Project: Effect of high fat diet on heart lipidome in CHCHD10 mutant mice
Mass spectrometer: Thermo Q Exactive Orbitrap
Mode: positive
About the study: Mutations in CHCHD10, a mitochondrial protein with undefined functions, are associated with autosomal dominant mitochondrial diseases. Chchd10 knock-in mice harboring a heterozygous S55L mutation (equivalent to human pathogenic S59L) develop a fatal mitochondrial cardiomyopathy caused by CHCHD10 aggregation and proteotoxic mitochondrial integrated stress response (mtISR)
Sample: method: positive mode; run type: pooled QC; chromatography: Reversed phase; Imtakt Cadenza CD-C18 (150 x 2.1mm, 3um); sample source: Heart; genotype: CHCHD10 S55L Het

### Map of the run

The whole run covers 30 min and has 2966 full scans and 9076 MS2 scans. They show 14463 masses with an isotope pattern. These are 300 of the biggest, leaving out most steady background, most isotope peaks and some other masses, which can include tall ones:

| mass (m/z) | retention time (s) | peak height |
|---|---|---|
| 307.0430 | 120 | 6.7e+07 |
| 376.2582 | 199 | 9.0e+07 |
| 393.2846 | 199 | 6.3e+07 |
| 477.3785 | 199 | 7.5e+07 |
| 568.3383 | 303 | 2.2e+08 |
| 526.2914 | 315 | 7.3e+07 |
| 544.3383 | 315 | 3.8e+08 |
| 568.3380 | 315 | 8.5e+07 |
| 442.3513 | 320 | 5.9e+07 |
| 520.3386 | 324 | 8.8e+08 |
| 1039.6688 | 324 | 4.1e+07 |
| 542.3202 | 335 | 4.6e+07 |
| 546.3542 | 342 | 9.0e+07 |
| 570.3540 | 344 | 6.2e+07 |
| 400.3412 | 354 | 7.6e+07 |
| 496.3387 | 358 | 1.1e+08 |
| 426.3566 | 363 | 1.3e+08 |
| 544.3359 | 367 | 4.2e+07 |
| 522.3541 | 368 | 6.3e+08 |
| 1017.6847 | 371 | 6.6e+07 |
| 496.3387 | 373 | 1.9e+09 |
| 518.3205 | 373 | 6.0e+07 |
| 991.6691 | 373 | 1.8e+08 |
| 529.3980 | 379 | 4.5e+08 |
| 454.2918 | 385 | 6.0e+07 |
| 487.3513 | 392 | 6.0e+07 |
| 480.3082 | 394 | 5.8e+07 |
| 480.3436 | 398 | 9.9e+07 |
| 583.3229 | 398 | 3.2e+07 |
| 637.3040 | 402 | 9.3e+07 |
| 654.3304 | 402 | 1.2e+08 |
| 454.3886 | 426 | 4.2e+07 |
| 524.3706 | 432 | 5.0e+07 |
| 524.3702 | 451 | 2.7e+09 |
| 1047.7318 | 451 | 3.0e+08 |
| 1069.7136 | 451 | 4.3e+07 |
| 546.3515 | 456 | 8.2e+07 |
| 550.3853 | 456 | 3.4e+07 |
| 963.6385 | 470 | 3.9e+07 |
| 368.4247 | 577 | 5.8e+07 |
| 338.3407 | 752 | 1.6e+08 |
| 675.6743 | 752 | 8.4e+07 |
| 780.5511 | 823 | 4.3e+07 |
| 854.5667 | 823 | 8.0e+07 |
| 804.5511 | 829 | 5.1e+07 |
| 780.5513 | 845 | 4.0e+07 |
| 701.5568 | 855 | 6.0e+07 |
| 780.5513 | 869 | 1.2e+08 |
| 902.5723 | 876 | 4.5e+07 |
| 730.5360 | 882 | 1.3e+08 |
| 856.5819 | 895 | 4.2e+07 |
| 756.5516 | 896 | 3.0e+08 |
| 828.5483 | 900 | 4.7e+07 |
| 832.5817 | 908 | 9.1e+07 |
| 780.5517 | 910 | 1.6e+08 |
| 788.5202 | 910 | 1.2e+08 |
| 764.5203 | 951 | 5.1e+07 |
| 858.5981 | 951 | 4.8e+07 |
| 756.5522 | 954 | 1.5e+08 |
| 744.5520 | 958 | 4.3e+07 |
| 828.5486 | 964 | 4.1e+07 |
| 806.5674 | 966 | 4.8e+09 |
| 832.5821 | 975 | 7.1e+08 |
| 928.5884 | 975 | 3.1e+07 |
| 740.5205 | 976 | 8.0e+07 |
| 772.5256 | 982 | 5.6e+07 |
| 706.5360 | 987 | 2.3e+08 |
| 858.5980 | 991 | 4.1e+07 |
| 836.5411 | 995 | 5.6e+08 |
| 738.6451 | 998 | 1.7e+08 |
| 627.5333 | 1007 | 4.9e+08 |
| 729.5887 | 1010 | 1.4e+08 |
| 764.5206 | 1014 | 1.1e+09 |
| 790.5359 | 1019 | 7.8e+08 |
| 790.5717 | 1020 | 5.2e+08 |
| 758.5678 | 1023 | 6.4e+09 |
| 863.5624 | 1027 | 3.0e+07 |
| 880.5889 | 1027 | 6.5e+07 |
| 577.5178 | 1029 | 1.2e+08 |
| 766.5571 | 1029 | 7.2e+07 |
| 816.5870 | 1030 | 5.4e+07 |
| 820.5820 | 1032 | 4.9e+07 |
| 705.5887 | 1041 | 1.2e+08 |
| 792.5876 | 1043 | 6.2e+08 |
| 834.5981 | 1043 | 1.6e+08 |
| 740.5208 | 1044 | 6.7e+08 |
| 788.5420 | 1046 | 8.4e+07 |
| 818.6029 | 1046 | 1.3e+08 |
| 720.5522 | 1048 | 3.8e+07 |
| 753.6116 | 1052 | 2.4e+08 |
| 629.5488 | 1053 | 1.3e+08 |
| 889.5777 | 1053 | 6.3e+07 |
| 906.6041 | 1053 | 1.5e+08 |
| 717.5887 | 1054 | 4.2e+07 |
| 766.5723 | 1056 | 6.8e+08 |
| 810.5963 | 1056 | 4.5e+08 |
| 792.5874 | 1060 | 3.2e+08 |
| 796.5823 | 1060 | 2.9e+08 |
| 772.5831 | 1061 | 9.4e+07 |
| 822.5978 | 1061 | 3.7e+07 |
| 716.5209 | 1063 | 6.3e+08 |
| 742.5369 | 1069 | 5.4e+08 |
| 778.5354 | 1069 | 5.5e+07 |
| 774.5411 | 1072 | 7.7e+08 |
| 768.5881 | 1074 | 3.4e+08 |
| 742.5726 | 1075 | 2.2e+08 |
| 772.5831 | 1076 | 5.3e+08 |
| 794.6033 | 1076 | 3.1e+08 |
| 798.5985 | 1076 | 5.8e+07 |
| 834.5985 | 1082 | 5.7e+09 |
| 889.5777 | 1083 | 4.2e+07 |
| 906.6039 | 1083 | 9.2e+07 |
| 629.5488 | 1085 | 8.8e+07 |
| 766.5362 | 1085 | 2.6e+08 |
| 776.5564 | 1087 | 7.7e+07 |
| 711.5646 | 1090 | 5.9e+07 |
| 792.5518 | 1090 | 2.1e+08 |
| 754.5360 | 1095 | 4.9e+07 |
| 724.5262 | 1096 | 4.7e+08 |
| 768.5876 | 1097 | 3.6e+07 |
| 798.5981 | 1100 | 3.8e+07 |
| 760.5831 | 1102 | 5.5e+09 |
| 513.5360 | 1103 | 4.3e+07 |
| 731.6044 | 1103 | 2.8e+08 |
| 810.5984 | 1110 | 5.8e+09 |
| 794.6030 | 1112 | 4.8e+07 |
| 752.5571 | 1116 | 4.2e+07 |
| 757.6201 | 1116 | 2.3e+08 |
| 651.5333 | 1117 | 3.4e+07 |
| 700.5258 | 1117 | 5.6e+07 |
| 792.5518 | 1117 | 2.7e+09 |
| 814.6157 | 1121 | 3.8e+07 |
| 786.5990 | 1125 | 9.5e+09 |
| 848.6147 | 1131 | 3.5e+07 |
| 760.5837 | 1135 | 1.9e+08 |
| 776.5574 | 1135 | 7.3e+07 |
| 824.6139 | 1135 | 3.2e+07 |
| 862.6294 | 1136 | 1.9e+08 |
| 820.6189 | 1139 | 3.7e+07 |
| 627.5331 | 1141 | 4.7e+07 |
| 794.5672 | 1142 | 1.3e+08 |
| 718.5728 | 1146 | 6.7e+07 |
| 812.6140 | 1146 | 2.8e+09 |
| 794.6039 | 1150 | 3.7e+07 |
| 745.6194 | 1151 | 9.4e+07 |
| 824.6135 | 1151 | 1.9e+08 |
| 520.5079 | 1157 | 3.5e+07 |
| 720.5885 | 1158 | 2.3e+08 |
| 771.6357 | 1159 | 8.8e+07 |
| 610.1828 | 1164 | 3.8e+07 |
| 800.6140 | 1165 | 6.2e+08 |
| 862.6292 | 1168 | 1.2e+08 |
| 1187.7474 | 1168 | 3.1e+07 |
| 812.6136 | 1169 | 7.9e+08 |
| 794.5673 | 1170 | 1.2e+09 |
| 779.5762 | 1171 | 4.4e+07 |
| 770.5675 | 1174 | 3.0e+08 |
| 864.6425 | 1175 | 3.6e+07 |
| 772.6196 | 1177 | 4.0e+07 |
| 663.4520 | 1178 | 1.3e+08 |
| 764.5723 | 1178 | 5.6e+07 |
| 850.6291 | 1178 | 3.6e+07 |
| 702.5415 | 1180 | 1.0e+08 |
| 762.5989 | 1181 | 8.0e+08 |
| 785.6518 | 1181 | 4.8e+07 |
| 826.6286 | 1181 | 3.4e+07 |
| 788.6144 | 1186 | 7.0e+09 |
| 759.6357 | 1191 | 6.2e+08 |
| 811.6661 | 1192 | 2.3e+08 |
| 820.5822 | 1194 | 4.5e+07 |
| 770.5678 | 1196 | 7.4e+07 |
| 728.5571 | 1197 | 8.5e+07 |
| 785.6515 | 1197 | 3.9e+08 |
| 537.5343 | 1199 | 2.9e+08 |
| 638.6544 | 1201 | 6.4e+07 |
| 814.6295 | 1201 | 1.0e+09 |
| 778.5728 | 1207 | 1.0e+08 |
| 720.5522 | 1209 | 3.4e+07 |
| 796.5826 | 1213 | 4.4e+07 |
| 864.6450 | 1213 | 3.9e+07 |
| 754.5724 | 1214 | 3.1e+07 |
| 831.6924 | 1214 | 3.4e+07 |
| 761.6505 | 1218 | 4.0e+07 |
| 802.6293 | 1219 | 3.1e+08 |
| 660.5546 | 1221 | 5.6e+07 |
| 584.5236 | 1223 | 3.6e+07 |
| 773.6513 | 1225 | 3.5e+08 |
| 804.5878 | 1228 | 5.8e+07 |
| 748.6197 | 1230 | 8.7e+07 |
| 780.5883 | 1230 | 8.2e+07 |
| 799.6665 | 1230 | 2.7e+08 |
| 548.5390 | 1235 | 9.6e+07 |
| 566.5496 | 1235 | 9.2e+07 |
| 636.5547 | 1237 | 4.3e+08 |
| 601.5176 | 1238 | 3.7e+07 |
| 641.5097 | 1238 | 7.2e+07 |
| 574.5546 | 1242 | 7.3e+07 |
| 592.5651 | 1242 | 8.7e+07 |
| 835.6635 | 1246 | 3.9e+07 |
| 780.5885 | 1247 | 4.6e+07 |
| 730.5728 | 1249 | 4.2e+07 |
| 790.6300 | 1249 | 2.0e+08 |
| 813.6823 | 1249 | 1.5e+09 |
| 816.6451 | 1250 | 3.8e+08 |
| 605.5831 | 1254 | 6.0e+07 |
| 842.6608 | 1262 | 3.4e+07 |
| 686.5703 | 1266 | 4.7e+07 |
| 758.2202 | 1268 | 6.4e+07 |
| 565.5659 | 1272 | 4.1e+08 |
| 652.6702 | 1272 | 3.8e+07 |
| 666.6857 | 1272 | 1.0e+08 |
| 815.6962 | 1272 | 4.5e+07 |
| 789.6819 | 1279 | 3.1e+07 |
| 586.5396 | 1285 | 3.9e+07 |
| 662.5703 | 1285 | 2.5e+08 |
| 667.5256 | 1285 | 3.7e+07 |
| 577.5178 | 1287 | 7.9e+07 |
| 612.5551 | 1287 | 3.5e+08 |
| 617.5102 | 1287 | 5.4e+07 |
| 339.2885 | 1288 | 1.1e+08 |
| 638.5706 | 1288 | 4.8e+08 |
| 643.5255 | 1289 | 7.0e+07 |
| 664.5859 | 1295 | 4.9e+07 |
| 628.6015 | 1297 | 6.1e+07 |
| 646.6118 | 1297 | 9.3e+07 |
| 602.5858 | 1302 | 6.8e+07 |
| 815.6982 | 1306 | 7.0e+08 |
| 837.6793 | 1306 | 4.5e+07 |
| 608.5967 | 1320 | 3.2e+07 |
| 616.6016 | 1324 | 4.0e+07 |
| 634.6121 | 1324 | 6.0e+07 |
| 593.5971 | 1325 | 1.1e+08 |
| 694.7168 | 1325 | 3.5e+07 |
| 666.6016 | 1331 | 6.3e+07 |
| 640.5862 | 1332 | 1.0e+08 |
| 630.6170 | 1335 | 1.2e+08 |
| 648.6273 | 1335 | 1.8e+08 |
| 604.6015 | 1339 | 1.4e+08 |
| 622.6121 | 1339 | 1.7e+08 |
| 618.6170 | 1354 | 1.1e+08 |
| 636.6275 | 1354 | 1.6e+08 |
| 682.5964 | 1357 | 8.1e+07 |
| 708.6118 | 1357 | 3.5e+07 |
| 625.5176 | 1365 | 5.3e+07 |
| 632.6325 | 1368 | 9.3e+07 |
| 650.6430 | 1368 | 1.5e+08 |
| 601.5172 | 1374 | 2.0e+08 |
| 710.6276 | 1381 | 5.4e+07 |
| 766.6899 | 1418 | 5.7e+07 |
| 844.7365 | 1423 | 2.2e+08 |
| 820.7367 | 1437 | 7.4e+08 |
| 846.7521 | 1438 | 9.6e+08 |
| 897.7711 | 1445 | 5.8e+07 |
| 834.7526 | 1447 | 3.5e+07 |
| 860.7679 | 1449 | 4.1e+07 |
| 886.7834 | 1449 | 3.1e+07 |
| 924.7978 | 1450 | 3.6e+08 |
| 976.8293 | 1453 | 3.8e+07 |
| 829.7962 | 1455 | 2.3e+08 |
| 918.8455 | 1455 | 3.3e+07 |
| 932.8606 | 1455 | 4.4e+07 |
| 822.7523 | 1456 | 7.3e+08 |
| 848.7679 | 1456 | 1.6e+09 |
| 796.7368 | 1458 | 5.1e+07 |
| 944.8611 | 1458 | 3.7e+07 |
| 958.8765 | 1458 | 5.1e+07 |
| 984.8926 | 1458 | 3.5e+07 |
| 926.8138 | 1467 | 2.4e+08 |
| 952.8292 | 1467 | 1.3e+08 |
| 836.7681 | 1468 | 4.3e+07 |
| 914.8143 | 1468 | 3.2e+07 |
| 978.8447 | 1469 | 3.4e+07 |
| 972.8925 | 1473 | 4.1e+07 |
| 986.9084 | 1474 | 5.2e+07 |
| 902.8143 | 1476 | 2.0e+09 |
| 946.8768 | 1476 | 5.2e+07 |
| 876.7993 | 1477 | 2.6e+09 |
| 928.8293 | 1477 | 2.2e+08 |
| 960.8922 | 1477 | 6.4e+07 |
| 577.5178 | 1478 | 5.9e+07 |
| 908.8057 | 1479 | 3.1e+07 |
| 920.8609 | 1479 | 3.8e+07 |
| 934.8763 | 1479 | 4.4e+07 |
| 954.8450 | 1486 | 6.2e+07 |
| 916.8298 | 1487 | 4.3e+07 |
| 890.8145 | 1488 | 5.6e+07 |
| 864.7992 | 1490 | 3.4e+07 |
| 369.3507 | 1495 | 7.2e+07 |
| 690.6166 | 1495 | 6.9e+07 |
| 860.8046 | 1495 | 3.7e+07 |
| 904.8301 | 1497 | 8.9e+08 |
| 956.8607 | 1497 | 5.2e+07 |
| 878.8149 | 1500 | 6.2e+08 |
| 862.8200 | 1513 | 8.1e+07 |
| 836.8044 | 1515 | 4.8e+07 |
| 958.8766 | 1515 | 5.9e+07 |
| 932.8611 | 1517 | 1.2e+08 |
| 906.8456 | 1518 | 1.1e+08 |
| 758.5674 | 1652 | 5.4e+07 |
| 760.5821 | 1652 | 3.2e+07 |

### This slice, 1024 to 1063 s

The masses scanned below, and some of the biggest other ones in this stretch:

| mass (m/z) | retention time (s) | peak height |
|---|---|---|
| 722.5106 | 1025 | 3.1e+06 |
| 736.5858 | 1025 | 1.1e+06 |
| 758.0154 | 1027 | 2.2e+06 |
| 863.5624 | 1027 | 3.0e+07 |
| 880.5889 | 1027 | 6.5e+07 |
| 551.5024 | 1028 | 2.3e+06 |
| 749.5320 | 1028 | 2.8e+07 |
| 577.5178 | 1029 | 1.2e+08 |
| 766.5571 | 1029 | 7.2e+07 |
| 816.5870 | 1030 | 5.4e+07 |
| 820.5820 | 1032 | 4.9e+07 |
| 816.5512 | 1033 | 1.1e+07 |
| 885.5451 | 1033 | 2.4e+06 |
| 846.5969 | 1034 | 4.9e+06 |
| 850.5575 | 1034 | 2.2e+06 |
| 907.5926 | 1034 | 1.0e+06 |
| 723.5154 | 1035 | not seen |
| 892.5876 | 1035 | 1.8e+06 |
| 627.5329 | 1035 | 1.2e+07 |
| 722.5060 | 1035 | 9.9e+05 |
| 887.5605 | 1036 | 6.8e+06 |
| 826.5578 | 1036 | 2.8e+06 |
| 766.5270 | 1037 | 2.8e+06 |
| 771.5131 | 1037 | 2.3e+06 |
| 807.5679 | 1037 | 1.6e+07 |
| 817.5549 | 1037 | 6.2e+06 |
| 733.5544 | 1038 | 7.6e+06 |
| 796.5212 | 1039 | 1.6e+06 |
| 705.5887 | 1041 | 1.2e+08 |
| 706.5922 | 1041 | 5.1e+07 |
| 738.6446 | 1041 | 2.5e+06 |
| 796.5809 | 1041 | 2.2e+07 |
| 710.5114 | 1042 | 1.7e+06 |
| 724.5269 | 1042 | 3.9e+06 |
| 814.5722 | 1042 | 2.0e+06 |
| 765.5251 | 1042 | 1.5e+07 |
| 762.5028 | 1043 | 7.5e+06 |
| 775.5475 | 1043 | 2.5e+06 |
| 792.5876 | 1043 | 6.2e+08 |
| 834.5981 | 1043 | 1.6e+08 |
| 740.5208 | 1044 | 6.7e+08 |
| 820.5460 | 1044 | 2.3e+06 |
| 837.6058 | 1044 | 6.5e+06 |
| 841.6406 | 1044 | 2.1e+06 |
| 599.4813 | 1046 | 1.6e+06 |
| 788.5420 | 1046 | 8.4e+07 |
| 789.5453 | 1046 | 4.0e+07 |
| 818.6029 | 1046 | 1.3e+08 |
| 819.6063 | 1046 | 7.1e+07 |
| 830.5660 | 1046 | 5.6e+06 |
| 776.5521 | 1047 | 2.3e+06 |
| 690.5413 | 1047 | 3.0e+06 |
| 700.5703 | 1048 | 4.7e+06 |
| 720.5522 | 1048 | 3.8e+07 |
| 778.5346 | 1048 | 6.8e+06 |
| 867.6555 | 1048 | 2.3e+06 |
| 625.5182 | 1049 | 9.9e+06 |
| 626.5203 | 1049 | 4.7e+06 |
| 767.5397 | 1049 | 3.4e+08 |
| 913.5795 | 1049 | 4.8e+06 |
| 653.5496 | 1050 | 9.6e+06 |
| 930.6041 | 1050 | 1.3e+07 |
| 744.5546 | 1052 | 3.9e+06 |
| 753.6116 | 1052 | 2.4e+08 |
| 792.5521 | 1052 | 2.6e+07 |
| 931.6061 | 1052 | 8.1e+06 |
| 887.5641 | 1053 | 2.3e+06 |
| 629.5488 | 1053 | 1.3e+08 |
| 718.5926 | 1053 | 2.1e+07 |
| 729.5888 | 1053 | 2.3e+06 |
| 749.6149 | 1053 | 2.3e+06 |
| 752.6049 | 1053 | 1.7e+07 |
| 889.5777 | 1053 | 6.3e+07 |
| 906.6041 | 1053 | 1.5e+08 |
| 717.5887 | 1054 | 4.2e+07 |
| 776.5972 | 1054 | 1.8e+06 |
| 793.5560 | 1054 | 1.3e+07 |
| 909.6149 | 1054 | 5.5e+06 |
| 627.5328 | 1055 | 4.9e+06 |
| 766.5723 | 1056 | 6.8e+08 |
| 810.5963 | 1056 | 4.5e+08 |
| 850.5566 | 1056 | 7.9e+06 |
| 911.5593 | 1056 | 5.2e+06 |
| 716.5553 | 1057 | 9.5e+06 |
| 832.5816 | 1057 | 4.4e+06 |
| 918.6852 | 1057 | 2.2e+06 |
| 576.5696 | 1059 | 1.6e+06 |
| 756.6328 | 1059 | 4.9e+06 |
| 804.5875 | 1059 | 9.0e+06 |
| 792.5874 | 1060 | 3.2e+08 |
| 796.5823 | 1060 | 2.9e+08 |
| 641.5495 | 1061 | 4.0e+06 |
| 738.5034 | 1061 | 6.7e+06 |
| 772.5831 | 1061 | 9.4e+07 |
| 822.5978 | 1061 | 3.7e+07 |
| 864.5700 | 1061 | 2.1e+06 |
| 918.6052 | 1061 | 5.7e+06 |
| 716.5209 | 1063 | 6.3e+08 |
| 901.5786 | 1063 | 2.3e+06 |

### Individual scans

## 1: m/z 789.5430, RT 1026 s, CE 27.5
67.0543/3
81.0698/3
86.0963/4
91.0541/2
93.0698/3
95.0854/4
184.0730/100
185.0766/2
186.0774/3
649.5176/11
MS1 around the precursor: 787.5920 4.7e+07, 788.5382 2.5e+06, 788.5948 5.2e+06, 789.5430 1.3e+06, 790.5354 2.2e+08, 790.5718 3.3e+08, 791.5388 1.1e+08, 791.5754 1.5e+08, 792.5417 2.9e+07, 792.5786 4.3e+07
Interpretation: Probably PS 36:2, C42H78NO10P, as [M+H]+. The selected precursor is its M+1 isotope peak. Estimated probability 0.77.

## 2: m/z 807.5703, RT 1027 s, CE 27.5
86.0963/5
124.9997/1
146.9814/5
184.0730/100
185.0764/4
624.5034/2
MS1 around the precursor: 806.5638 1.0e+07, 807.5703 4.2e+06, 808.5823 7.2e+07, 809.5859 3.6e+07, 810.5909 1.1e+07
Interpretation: Probably PC 38:6, C46H80NO8P, as [M+H]+. The selected precursor is its M+1 isotope peak. Estimated probability 0.88.

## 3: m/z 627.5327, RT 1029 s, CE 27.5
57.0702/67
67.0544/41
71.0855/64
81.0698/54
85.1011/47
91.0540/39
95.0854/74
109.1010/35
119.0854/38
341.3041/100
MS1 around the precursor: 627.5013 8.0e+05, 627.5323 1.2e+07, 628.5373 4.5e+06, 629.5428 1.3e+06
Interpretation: Best ion formula, uncertain: C41H71O4+. Estimated probability 0.51.
Fragment ions: m/z 57.0702 C4H9+; m/z 67.0544 C5H7+; m/z 71.0855 C5H11+; m/z 81.0698 C6H9+; m/z 85.1011 C6H13+; m/z 91.0540 C7H7+; m/z 95.0854 C7H11+; m/z 109.1010 C8H13+; m/z 119.0854 C9H11+; m/z 341.3041 C21H41O3+

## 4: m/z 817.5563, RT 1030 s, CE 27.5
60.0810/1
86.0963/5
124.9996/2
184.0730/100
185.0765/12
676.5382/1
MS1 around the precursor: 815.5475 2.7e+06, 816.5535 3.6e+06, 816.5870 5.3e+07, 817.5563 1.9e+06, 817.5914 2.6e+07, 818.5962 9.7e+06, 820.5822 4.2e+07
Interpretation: Best ion formula, uncertain: C47H79NO8P+. The spectrum may be mixed.

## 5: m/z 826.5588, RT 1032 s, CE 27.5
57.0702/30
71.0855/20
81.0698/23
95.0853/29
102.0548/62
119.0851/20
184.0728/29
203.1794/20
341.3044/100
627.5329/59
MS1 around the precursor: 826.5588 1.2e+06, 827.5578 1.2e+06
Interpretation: C45H81NO10P+; most likely C45H80NO10P as [M+H]+. No structure assigned. Estimated probability 0.90. Class: Glycerophospholipids.
Fragment ions: m/z 57.0702 C4H9+; m/z 71.0855 C5H11+; m/z 81.0698 C6H9+; m/z 95.0853 C7H11+; m/z 102.0548 C4H8NO2+; m/z 119.0851 C9H11+; m/z 203.1794 C15H23+; m/z 341.3044 C21H41O3+; m/z 627.5329 C41H71O4+

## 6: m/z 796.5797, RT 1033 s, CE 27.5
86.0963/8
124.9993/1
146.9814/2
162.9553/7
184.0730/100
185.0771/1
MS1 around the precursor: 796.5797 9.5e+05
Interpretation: C45H83NO8P+; most likely C45H82NO8P as [M+H]+. No structure assigned. Estimated probability 0.88. Class: Glycerophospholipids.
Fragment ions: m/z 86.0963 C5H12N+

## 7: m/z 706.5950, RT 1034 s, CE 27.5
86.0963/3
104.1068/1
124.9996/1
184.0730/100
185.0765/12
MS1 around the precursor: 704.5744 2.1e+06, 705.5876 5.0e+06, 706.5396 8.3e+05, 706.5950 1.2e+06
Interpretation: Best ion formula, uncertain: C39H82N2O6P+. The selected precursor is its M+1 isotope peak. Estimated probability 0.89.

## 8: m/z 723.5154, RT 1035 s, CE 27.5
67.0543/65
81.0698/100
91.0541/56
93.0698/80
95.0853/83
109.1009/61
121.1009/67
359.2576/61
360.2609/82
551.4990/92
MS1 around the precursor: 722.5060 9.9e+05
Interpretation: Low-mass fragments fit 121.1009 C9H13+, 109.1009 C8H13+, 95.0853 C7H11+, 93.0698 C7H9+, 91.0541 C7H7+, 81.0698 C6H9+, 67.0543 C5H7+.

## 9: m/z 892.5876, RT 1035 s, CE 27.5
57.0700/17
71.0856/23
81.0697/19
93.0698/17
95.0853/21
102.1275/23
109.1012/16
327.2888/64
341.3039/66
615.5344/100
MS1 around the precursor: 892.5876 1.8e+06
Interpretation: Best ion formula, uncertain: C46H87NO13P+. Estimated probability 0.86. Class: Glycerophospholipids.
Fragment ions: m/z 57.0700 C4H9+; m/z 71.0856 C5H11+; m/z 81.0697 C6H9+; m/z 93.0698 C7H9+; m/z 95.0853 C7H11+; m/z 109.1012 C8H13+; m/z 327.2888 C20H39O3+; m/z 341.3039 C21H41O3+; m/z 615.5344 C40H71O4+

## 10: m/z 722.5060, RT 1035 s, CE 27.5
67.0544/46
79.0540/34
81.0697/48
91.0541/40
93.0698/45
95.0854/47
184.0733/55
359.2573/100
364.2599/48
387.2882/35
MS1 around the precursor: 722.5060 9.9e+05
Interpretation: Low-mass fragments fit 95.0854 C7H11+, 93.0698 C7H9+, 91.0541 C7H7+, 81.0697 C6H9+, 79.0540 C6H7+, 67.0544 C5H7+.

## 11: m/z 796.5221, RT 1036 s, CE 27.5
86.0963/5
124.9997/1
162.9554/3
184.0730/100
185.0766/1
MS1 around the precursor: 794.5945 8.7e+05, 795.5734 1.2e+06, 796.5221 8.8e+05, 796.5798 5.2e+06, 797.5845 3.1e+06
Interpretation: A weak lead: PC 34:2, C42H80NO8P, [M+K]+. This ion alone may not settle the call. Estimated probability 0.69. The spectrum may be mixed.
Fragment ions: m/z 86.0963 C5H12N+

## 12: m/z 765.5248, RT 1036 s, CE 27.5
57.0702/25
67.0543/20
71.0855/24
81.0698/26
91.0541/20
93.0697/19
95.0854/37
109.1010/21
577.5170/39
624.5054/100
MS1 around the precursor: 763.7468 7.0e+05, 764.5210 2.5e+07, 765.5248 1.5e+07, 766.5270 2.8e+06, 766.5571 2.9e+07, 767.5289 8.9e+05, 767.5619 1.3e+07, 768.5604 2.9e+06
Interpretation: Composition C43H75NO8P+; not identified further. Estimated probability 0.98. Class: Glycerophospholipids. The selected precursor is its M+1 isotope peak.

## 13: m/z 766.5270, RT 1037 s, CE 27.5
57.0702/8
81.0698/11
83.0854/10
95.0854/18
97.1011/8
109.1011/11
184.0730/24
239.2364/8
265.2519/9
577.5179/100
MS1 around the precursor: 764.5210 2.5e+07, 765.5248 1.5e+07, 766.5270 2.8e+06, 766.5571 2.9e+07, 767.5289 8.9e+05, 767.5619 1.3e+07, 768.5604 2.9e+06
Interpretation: Low-mass fragments fit 109.1011 C8H13+, 97.1011 C7H13+, 95.0854 C7H11+, 83.0854 C6H11+, 81.0698 C6H9+, 57.0702 C4H9+. The spectrum may be mixed.

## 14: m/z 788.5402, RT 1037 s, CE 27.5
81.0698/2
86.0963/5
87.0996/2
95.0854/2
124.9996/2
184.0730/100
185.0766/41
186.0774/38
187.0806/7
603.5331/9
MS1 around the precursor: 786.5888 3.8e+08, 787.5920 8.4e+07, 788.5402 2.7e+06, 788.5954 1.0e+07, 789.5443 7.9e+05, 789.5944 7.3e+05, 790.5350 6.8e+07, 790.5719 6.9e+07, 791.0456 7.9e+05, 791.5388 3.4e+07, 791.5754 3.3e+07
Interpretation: Probably PS 36:2, C42H78NO10P, as [M+H]+. Estimated probability 0.84. The spectrum may be mixed.
Fragment ions: m/z 86.0963 C5H12N+; m/z 603.5331 C39H71O4+

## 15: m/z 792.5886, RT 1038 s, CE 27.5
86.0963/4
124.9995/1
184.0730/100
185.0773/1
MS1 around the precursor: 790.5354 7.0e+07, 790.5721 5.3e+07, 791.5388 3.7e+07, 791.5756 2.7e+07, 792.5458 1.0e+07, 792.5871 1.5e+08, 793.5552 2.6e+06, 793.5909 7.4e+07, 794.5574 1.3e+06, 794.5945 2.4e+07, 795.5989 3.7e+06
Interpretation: Probably PC O-38:6, C46H82NO7P, as [M+H]+. Estimated probability 0.87.

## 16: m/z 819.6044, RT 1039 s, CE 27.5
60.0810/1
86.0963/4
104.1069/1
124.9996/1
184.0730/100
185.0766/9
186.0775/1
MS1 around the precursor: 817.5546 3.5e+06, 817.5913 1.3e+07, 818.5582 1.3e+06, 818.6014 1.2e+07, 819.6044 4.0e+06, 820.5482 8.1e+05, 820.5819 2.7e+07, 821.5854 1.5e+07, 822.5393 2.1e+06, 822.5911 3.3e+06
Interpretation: A weak lead: PC O-40:7, C48H84NO7P, [M+H]+. The selected precursor is its M+1 isotope peak. Estimated probability 0.57.

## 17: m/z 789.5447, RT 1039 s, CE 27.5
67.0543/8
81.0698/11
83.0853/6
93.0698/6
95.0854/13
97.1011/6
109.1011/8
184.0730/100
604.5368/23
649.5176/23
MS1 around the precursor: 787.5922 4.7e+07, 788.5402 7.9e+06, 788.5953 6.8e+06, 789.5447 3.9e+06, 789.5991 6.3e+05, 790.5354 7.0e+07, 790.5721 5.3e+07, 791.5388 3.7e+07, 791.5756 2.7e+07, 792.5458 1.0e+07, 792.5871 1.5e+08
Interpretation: Probably PS 36:2, C42H78NO10P, as [M+H]+. The selected precursor is its M+1 isotope peak. Estimated probability 0.80.

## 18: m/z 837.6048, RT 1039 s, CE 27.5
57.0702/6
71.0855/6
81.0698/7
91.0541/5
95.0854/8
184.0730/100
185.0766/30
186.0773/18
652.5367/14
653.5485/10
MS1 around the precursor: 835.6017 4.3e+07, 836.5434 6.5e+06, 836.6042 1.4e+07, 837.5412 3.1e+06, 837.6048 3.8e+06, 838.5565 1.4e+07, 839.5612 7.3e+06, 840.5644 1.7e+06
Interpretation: Low-mass fragments fit 95.0854 C7H11+, 91.0541 C7H7+, 81.0698 C6H9+, 71.0855 C5H11+, 57.0702 C4H9+.

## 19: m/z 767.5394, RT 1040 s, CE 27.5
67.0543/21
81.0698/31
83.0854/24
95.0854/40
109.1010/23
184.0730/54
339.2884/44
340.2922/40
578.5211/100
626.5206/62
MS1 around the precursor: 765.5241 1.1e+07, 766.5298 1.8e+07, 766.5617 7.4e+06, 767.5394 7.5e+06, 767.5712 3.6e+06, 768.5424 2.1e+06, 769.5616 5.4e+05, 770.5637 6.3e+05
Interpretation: Composition C43H77NO8P+; not identified further. Estimated probability 0.93. Class: Glycerophospholipids. The selected precursor is its M+1 isotope peak.

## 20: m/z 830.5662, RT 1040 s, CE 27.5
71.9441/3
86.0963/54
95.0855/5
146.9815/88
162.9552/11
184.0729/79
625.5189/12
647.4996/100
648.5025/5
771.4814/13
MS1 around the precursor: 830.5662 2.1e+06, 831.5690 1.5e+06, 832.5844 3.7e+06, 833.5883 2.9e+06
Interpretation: C46H82NNaO8P+; most likely C46H82NO8P as [M+Na]+. No structure assigned. Estimated probability 0.89. Class: Glycerophospholipids.
Fragment ions: m/z 86.0963 C5H12N+; m/z 95.0855 C7H11+; m/z 146.9815 C2H5NaO4P+; m/z 625.5189 C41H69O4+

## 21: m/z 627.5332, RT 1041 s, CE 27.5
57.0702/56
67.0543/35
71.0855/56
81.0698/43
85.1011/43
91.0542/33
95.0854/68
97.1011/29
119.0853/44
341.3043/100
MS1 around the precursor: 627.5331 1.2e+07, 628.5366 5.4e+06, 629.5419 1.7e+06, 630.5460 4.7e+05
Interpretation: Best ion formula, uncertain: C41H71O4+. Estimated probability 0.51.
Fragment ions: m/z 57.0702 C4H9+; m/z 67.0543 C5H7+; m/z 71.0855 C5H11+; m/z 81.0698 C6H9+; m/z 85.1011 C6H13+; m/z 91.0542 C7H7+; m/z 95.0854 C7H11+; m/z 97.1011 C7H13+; m/z 119.0853 C9H11+; m/z 341.3043 C21H41O3+

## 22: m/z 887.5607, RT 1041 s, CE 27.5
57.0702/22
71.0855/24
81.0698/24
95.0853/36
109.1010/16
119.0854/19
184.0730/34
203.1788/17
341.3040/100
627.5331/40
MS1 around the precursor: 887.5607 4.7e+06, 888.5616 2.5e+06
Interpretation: Low-mass fragments fit 119.0854 C9H11+, 109.1010 C8H13+, 95.0853 C7H11+, 81.0698 C6H9+, 71.0855 C5H11+, 57.0702 C4H9+.

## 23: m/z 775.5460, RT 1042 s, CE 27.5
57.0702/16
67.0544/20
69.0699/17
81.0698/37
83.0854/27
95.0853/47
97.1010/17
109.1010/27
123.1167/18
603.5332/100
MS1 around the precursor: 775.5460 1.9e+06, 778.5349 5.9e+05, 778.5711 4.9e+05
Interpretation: C42H80O10P+; most likely C42H79O10P as [M+H]+. No structure assigned. Estimated probability 0.96. Class: Glycerophospholipids.
Fragment ions: m/z 57.0702 C4H9+; m/z 67.0544 C5H7+; m/z 69.0699 C5H9+; m/z 81.0698 C6H9+; m/z 83.0854 C6H11+; m/z 95.0853 C7H11+; m/z 97.1010 C7H13+; m/z 109.1010 C8H13+; m/z 123.1167 C9H15+; m/z 603.5332 C39H71O4+

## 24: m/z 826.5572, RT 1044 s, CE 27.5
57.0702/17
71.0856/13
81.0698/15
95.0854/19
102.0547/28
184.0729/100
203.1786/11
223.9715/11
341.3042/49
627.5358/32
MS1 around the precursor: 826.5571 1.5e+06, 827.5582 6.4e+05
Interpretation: C45H81NO10P+; most likely C45H80NO10P as [M+H]+. No structure assigned. Estimated probability 0.89. Class: Glycerophospholipids.
Fragment ions: m/z 57.0702 C4H9+; m/z 71.0856 C5H11+; m/z 81.0698 C6H9+; m/z 95.0854 C7H11+; m/z 102.0547 C4H8NO2+; m/z 203.1786 C15H23+; m/z 223.9715 C5H5O8P+•; m/z 341.3042 C21H41O3+

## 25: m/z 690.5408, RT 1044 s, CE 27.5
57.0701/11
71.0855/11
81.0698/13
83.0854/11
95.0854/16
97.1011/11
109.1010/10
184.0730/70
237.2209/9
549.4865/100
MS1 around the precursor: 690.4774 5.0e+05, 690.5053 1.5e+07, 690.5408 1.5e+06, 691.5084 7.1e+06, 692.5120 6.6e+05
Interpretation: Probably PC O-30:1, C38H76NO7P, as [M+H]+. This scan alone may not settle the call. Estimated probability 0.88. The spectrum may be mixed.
Fragment ions: m/z 57.0701 C4H9+; m/z 71.0855 C5H11+; m/z 81.0698 C6H9+; m/z 83.0854 C6H11+; m/z 95.0854 C7H11+; m/z 97.1011 C7H13+; m/z 109.1010 C8H13+; m/z 237.2209 C16H29O+; m/z 549.4865 C35H65O4+

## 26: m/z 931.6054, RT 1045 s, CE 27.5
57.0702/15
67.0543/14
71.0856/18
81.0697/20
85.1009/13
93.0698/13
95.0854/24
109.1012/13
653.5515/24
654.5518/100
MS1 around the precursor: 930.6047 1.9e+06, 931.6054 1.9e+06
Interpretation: Low-mass fragments fit 109.1012 C8H13+, 95.0854 C7H11+, 93.0698 C7H9+, 85.1009 C6H13+, 81.0697 C6H9+, 71.0856 C5H11+, 67.0543 C5H7+, 57.0702 C4H9+.

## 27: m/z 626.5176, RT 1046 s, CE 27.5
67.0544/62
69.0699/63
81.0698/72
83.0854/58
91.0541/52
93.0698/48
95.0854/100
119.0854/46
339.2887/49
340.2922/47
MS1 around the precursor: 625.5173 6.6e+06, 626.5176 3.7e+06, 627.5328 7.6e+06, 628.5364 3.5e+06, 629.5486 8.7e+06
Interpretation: Low-mass fragments fit 119.0854 C9H11+, 95.0854 C7H11+, 93.0698 C7H9+, 91.0541 C7H7+, 83.0854 C6H11+, 81.0698 C6H9+, 69.0699 C5H9+, 67.0544 C5H7+.

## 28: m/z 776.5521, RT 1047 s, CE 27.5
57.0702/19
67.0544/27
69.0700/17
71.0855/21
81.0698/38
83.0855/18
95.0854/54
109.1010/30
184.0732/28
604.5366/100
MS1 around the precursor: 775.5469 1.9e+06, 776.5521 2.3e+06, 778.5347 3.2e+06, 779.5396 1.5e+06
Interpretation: Best ion formula, uncertain: C42H80O10P+. The selected precursor is its M+1 isotope peak. Estimated probability 0.74.

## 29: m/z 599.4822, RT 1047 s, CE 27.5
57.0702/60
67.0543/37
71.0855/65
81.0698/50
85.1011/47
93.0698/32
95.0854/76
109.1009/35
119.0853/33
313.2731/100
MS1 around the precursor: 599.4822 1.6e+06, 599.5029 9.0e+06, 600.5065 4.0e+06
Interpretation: Low-mass fragments fit 119.0853 C9H11+, 109.1009 C8H13+, 95.0854 C7H11+, 93.0698 C7H9+, 85.1011 C6H13+, 81.0698 C6H9+, 71.0855 C5H11+, 67.0543 C5H7+, 57.0702 C4H9+. The spectrum may be mixed.

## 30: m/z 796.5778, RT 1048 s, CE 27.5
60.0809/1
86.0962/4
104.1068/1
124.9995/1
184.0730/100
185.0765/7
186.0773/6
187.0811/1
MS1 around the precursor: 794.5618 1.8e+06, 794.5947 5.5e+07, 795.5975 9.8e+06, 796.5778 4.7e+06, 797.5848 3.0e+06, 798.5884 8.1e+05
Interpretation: Best ion formula, uncertain: C45H81NO8P+.

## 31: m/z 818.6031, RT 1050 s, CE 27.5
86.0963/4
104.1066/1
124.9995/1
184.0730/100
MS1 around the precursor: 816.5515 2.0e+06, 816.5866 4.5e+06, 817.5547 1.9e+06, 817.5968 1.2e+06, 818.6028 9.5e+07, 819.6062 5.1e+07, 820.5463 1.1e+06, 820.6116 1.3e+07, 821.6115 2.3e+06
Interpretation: C48H85NO7P+; most likely C48H84NO7P as [M+H]+. No structure assigned. Estimated probability 0.89. Class: Glycerophospholipids.

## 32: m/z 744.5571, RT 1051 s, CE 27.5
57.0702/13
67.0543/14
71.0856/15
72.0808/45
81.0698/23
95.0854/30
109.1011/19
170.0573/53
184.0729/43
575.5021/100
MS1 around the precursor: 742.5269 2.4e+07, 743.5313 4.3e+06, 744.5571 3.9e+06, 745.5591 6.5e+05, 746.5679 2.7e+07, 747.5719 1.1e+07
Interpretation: Low-mass fragments fit 109.1011 C8H13+, 95.0854 C7H11+, 81.0698 C6H9+, 72.0808 C4H10N+, 71.0856 C5H11+, 67.0543 C5H7+, 57.0702 C4H9+.

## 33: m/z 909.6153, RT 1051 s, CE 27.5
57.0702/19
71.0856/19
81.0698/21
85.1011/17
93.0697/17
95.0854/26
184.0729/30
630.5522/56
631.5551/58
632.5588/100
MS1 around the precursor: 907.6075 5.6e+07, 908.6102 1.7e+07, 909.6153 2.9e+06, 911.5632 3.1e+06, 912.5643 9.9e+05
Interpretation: Low-mass fragments fit 95.0854 C7H11+, 93.0697 C7H9+, 85.1011 C6H13+, 81.0698 C6H9+, 71.0856 C5H11+, 57.0702 C4H9+.

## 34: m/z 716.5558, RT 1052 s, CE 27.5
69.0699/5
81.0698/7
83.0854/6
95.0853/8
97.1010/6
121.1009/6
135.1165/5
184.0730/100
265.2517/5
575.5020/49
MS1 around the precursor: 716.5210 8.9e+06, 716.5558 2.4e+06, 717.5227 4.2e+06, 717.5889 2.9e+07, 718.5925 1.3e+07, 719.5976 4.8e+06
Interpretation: C40H79NO7P+; most likely C40H78NO7P as [M+H]+. No structure assigned. Estimated probability 0.86. Class: Glycerophospholipids. This scan alone may not settle the call. The spectrum may be mixed.
Fragment ions: m/z 69.0699 C5H9+; m/z 81.0698 C6H9+; m/z 83.0854 C6H11+; m/z 95.0853 C7H11+; m/z 97.1010 C7H13+; m/z 121.1009 C9H13+; m/z 135.1165 C10H15+; m/z 265.2517 C18H33O+; m/z 575.5020 C37H67O4+

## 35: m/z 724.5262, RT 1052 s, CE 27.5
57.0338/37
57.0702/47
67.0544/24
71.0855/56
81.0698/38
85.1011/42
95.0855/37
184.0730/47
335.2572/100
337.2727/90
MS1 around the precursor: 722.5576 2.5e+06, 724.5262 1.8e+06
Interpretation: Composition C41H75NO7P+; not identified further. Estimated probability 0.97. Class: Glycerophospholipids. This scan alone may not settle the call.
Fragment ions: m/z 57.0338 C3H5O+; m/z 57.0702 C4H9+; m/z 67.0544 C5H7+; m/z 71.0855 C5H11+; m/z 81.0698 C6H9+; m/z 85.1011 C6H13+; m/z 95.0855 C7H11+; m/z 335.2572 C21H35O3+; m/z 337.2727 C21H37O3+

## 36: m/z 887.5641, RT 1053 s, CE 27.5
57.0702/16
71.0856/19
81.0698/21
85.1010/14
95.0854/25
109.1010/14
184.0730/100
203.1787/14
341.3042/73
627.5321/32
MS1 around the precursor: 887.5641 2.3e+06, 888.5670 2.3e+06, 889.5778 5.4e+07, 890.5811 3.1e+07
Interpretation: Low-mass fragments fit 109.1010 C8H13+, 95.0854 C7H11+, 85.1010 C6H13+, 81.0698 C6H9+, 71.0856 C5H11+, 57.0702 C4H9+.

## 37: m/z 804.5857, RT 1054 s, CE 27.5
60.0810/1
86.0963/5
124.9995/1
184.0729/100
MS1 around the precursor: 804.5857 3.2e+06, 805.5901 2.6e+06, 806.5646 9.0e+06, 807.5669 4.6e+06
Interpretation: C47H83NO7P+; most likely C47H82NO7P as [M+H]+. No structure assigned. Estimated probability 0.90. Class: Glycerophospholipids. This scan alone may not settle the call.
Fragment ions: m/z 86.0963 C5H12N+

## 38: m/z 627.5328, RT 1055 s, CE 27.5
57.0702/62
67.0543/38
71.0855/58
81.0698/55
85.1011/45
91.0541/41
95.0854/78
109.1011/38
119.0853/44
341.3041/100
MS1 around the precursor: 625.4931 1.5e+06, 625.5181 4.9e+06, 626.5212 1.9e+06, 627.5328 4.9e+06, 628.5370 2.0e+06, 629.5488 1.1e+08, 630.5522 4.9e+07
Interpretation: Best ion formula, uncertain: C41H71O4+. Estimated probability 0.51.
Fragment ions: m/z 57.0702 C4H9+; m/z 67.0543 C5H7+; m/z 71.0855 C5H11+; m/z 81.0698 C6H9+; m/z 85.1011 C6H13+; m/z 91.0541 C7H7+; m/z 95.0854 C7H11+; m/z 109.1011 C8H13+; m/z 119.0853 C9H11+; m/z 341.3041 C21H41O3+

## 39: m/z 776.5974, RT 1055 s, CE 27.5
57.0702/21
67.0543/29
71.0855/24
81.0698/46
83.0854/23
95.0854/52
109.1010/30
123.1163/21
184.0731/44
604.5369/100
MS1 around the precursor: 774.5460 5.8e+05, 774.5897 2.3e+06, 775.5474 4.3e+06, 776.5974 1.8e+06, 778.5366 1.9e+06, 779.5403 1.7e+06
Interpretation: Low-mass fragments fit 123.1163 C9H15+, 109.1010 C8H13+, 95.0854 C7H11+, 83.0854 C6H11+, 81.0698 C6H9+, 71.0855 C5H11+, 67.0543 C5H7+, 57.0702 C4H9+.

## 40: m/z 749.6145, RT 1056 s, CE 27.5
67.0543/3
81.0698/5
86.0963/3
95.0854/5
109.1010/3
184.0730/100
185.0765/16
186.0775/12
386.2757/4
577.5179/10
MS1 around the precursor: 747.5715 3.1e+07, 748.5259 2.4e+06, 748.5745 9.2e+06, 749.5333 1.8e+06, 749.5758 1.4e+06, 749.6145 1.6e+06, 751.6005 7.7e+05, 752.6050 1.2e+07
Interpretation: Ranked ion formulas (unconfirmed): C41H86N2O7P+ 0.38. The spectrum may be mixed.

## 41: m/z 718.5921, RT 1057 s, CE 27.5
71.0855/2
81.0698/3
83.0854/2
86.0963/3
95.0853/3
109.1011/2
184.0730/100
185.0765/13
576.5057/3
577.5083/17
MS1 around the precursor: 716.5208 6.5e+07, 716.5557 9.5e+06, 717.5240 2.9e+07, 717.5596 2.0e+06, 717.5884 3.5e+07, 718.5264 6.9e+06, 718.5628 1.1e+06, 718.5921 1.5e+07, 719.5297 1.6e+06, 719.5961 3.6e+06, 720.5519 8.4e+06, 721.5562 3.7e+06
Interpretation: [M+H]+ of SM 35:1;O2, C40H81N2O6P. The selected precursor is its M+1 isotope peak. Estimated probability 0.93.

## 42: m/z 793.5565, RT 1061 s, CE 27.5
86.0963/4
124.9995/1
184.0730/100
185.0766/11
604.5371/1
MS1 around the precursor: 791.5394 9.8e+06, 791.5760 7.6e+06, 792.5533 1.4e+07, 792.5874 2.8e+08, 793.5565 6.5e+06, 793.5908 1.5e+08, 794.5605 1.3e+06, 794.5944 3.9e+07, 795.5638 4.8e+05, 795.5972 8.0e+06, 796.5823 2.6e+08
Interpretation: Best ion formula, uncertain: C45H79NO8P+. The spectrum may be mixed.

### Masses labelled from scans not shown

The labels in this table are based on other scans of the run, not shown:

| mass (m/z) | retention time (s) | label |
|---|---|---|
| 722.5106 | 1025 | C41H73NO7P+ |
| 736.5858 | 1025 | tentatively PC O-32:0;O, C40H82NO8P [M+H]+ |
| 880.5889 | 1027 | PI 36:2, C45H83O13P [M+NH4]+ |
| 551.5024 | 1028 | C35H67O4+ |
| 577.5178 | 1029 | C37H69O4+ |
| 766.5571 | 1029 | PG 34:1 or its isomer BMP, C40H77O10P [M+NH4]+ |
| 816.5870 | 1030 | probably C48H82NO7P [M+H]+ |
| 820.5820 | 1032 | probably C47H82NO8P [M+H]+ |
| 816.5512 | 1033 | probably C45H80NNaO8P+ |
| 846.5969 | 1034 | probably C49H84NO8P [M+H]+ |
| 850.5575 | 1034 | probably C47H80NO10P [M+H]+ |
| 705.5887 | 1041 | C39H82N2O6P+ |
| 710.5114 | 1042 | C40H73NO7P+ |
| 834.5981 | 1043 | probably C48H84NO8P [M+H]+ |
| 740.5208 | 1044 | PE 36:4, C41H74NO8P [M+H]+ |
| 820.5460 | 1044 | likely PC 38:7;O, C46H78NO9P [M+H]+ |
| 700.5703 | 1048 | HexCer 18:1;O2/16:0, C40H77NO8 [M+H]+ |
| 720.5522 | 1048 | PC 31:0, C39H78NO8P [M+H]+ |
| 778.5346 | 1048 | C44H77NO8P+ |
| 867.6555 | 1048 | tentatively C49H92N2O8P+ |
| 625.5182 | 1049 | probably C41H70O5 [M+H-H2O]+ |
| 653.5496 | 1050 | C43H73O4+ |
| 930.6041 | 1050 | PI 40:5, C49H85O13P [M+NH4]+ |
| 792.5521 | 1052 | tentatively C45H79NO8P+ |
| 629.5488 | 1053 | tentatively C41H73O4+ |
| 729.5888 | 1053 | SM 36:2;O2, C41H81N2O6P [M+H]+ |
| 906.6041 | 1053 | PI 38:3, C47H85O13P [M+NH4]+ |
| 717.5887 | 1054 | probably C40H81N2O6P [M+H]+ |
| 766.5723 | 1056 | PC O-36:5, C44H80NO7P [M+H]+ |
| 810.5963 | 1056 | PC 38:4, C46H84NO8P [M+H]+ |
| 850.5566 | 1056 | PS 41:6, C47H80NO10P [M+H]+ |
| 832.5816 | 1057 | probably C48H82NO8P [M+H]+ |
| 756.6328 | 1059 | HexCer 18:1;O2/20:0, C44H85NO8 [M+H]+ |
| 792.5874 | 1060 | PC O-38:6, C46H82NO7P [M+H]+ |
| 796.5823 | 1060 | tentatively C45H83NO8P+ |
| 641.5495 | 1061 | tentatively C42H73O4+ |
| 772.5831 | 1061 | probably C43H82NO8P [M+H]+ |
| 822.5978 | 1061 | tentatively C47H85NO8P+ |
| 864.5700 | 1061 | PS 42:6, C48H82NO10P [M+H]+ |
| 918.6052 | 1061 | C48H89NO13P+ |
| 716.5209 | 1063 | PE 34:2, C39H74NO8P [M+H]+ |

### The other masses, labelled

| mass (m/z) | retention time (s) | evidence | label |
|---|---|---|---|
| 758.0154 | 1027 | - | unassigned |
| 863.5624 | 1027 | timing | probably [M+H]+ of the molecule that gives 880.5889 (PI 36:2) |
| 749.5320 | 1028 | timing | probably [M+H]+ of the molecule that gives 766.5571 (PG 34:1 or its isomer BMP) |
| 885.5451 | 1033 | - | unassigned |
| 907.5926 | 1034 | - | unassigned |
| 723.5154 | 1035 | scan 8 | unassigned |
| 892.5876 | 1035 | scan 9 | tentatively C46H87NO13P+ |
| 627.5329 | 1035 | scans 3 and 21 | tentatively C41H71O4+ |
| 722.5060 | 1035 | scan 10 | unassigned |
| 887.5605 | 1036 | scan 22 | unassigned |
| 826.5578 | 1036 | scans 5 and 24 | probably C45H80NO10P [M+H]+ |
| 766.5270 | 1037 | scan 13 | unassigned |
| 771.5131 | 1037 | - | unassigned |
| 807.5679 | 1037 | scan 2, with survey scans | probably an isotope peak of 806.5651 |
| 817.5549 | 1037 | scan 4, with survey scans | probably an isotope peak of 816.5512 |
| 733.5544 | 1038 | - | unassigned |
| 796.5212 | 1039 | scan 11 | tentatively PC 34:2, C42H80NO8P [M+K]+ (the spectrum may be mixed) |
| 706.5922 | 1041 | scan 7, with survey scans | probably an isotope peak of 705.5887 |
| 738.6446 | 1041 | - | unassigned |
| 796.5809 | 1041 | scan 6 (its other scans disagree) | probably C45H82NO8P [M+H]+ |
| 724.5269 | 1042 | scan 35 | probably C41H75NO7P+ |
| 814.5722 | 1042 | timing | probably [M+Na]+ of the molecule that gives 792.5876 (likely PC O-38:6) |
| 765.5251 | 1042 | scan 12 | perhaps an isotope peak of C43H75NO8P+ |
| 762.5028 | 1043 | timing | probably [M+Na]+ of the molecule that gives 740.5208 (PE 36:4) |
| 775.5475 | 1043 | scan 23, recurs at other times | probably C42H79O10P [M+H]+ (perhaps background, or a peak's tail) |
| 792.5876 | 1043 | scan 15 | likely PC O-38:6, C46H82NO7P [M+H]+ |
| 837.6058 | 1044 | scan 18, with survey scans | probably an isotope peak of 834.5981 |
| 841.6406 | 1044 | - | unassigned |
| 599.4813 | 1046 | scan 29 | unassigned |
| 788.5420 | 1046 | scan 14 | likely PS 36:2, C42H78NO10P [M+H]+ (the spectrum may be mixed) |
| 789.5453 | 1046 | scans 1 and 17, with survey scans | probably an isotope peak of 788.5420 |
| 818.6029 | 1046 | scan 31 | probably C48H84NO7P [M+H]+ |
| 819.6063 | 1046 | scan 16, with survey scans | probably an isotope peak of 818.6029 |
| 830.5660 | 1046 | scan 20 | probably C46H82NO8P [M+Na]+ |
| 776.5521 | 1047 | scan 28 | perhaps an isotope peak of C42H80O10P+ |
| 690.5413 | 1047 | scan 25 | likely PC O-30:1, C38H76NO7P [M+H]+ (the spectrum may be mixed) |
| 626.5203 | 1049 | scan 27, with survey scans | probably an isotope peak of 625.5182 |
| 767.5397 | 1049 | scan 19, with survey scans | probably an isotope peak of 766.5364 |
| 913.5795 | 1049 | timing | probably [M+H]+ of the molecule that gives 930.6041 (PI 40:5) |
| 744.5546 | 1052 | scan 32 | unassigned |
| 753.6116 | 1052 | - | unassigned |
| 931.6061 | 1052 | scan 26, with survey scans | probably an isotope peak of 930.6041 |
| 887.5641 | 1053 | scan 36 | unassigned |
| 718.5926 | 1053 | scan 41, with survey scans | probably an isotope peak of 717.5887 |
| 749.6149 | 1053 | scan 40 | unassigned |
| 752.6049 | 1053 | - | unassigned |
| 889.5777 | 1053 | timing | probably [M+H]+ of the molecule that gives 906.6041 (PI 38:3) |
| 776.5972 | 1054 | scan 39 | unassigned |
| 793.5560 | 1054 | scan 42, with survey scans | probably an isotope peak of 792.5521 |
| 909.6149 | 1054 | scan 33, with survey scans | probably an isotope peak of 906.6041 |
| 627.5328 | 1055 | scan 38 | tentatively C41H71O4+ |
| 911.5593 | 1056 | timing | probably [M+Na]+ of the molecule that gives 906.6041 (PI 38:3) |
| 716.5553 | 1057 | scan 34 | probably C40H78NO7P [M+H]+ (the spectrum may be mixed) |
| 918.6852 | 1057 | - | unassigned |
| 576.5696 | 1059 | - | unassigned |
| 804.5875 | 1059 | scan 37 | probably C47H82NO7P [M+H]+ |
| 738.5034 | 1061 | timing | probably [M+Na]+ of the molecule that gives 716.5209 (PE 34:2) |
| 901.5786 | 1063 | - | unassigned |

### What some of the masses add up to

- At 1027 s, 2 masses probably come from one molecule, PI 36:2 (C45H83O13P): 880.5889 [M+NH4]+ and 863.5624 [M+H]+.
- At 1029 s, 2 masses probably come from one molecule, PG 34:1 or its isomer BMP (C40H77O10P): 766.5571 [M+NH4]+ and 749.5320 [M+H]+.
- At 1043 s, 2 masses probably come from one molecule, likely PC O-38:6 (C46H82NO7P): 792.5876 [M+H]+ and 814.5722 [M+Na]+.
- At 1044 s, 2 masses probably come from one molecule, PE 36:4 (C41H74NO8P): 740.5208 [M+H]+ and 762.5028 [M+Na]+.
- At 1050 s, 2 masses probably come from one molecule, PI 40:5 (C49H85O13P): 930.6041 [M+NH4]+ and 913.5795 [M+H]+.
- At 1053 s, 3 masses probably come from one molecule, PI 38:3 (C47H85O13P): 906.6041 [M+NH4]+, 889.5777 [M+H]+ and 911.5593 [M+Na]+.
- At 1063 s, 2 masses probably come from one molecule, PE 34:2 (C39H74NO8P): 716.5209 [M+H]+ and 738.5034 [M+Na]+.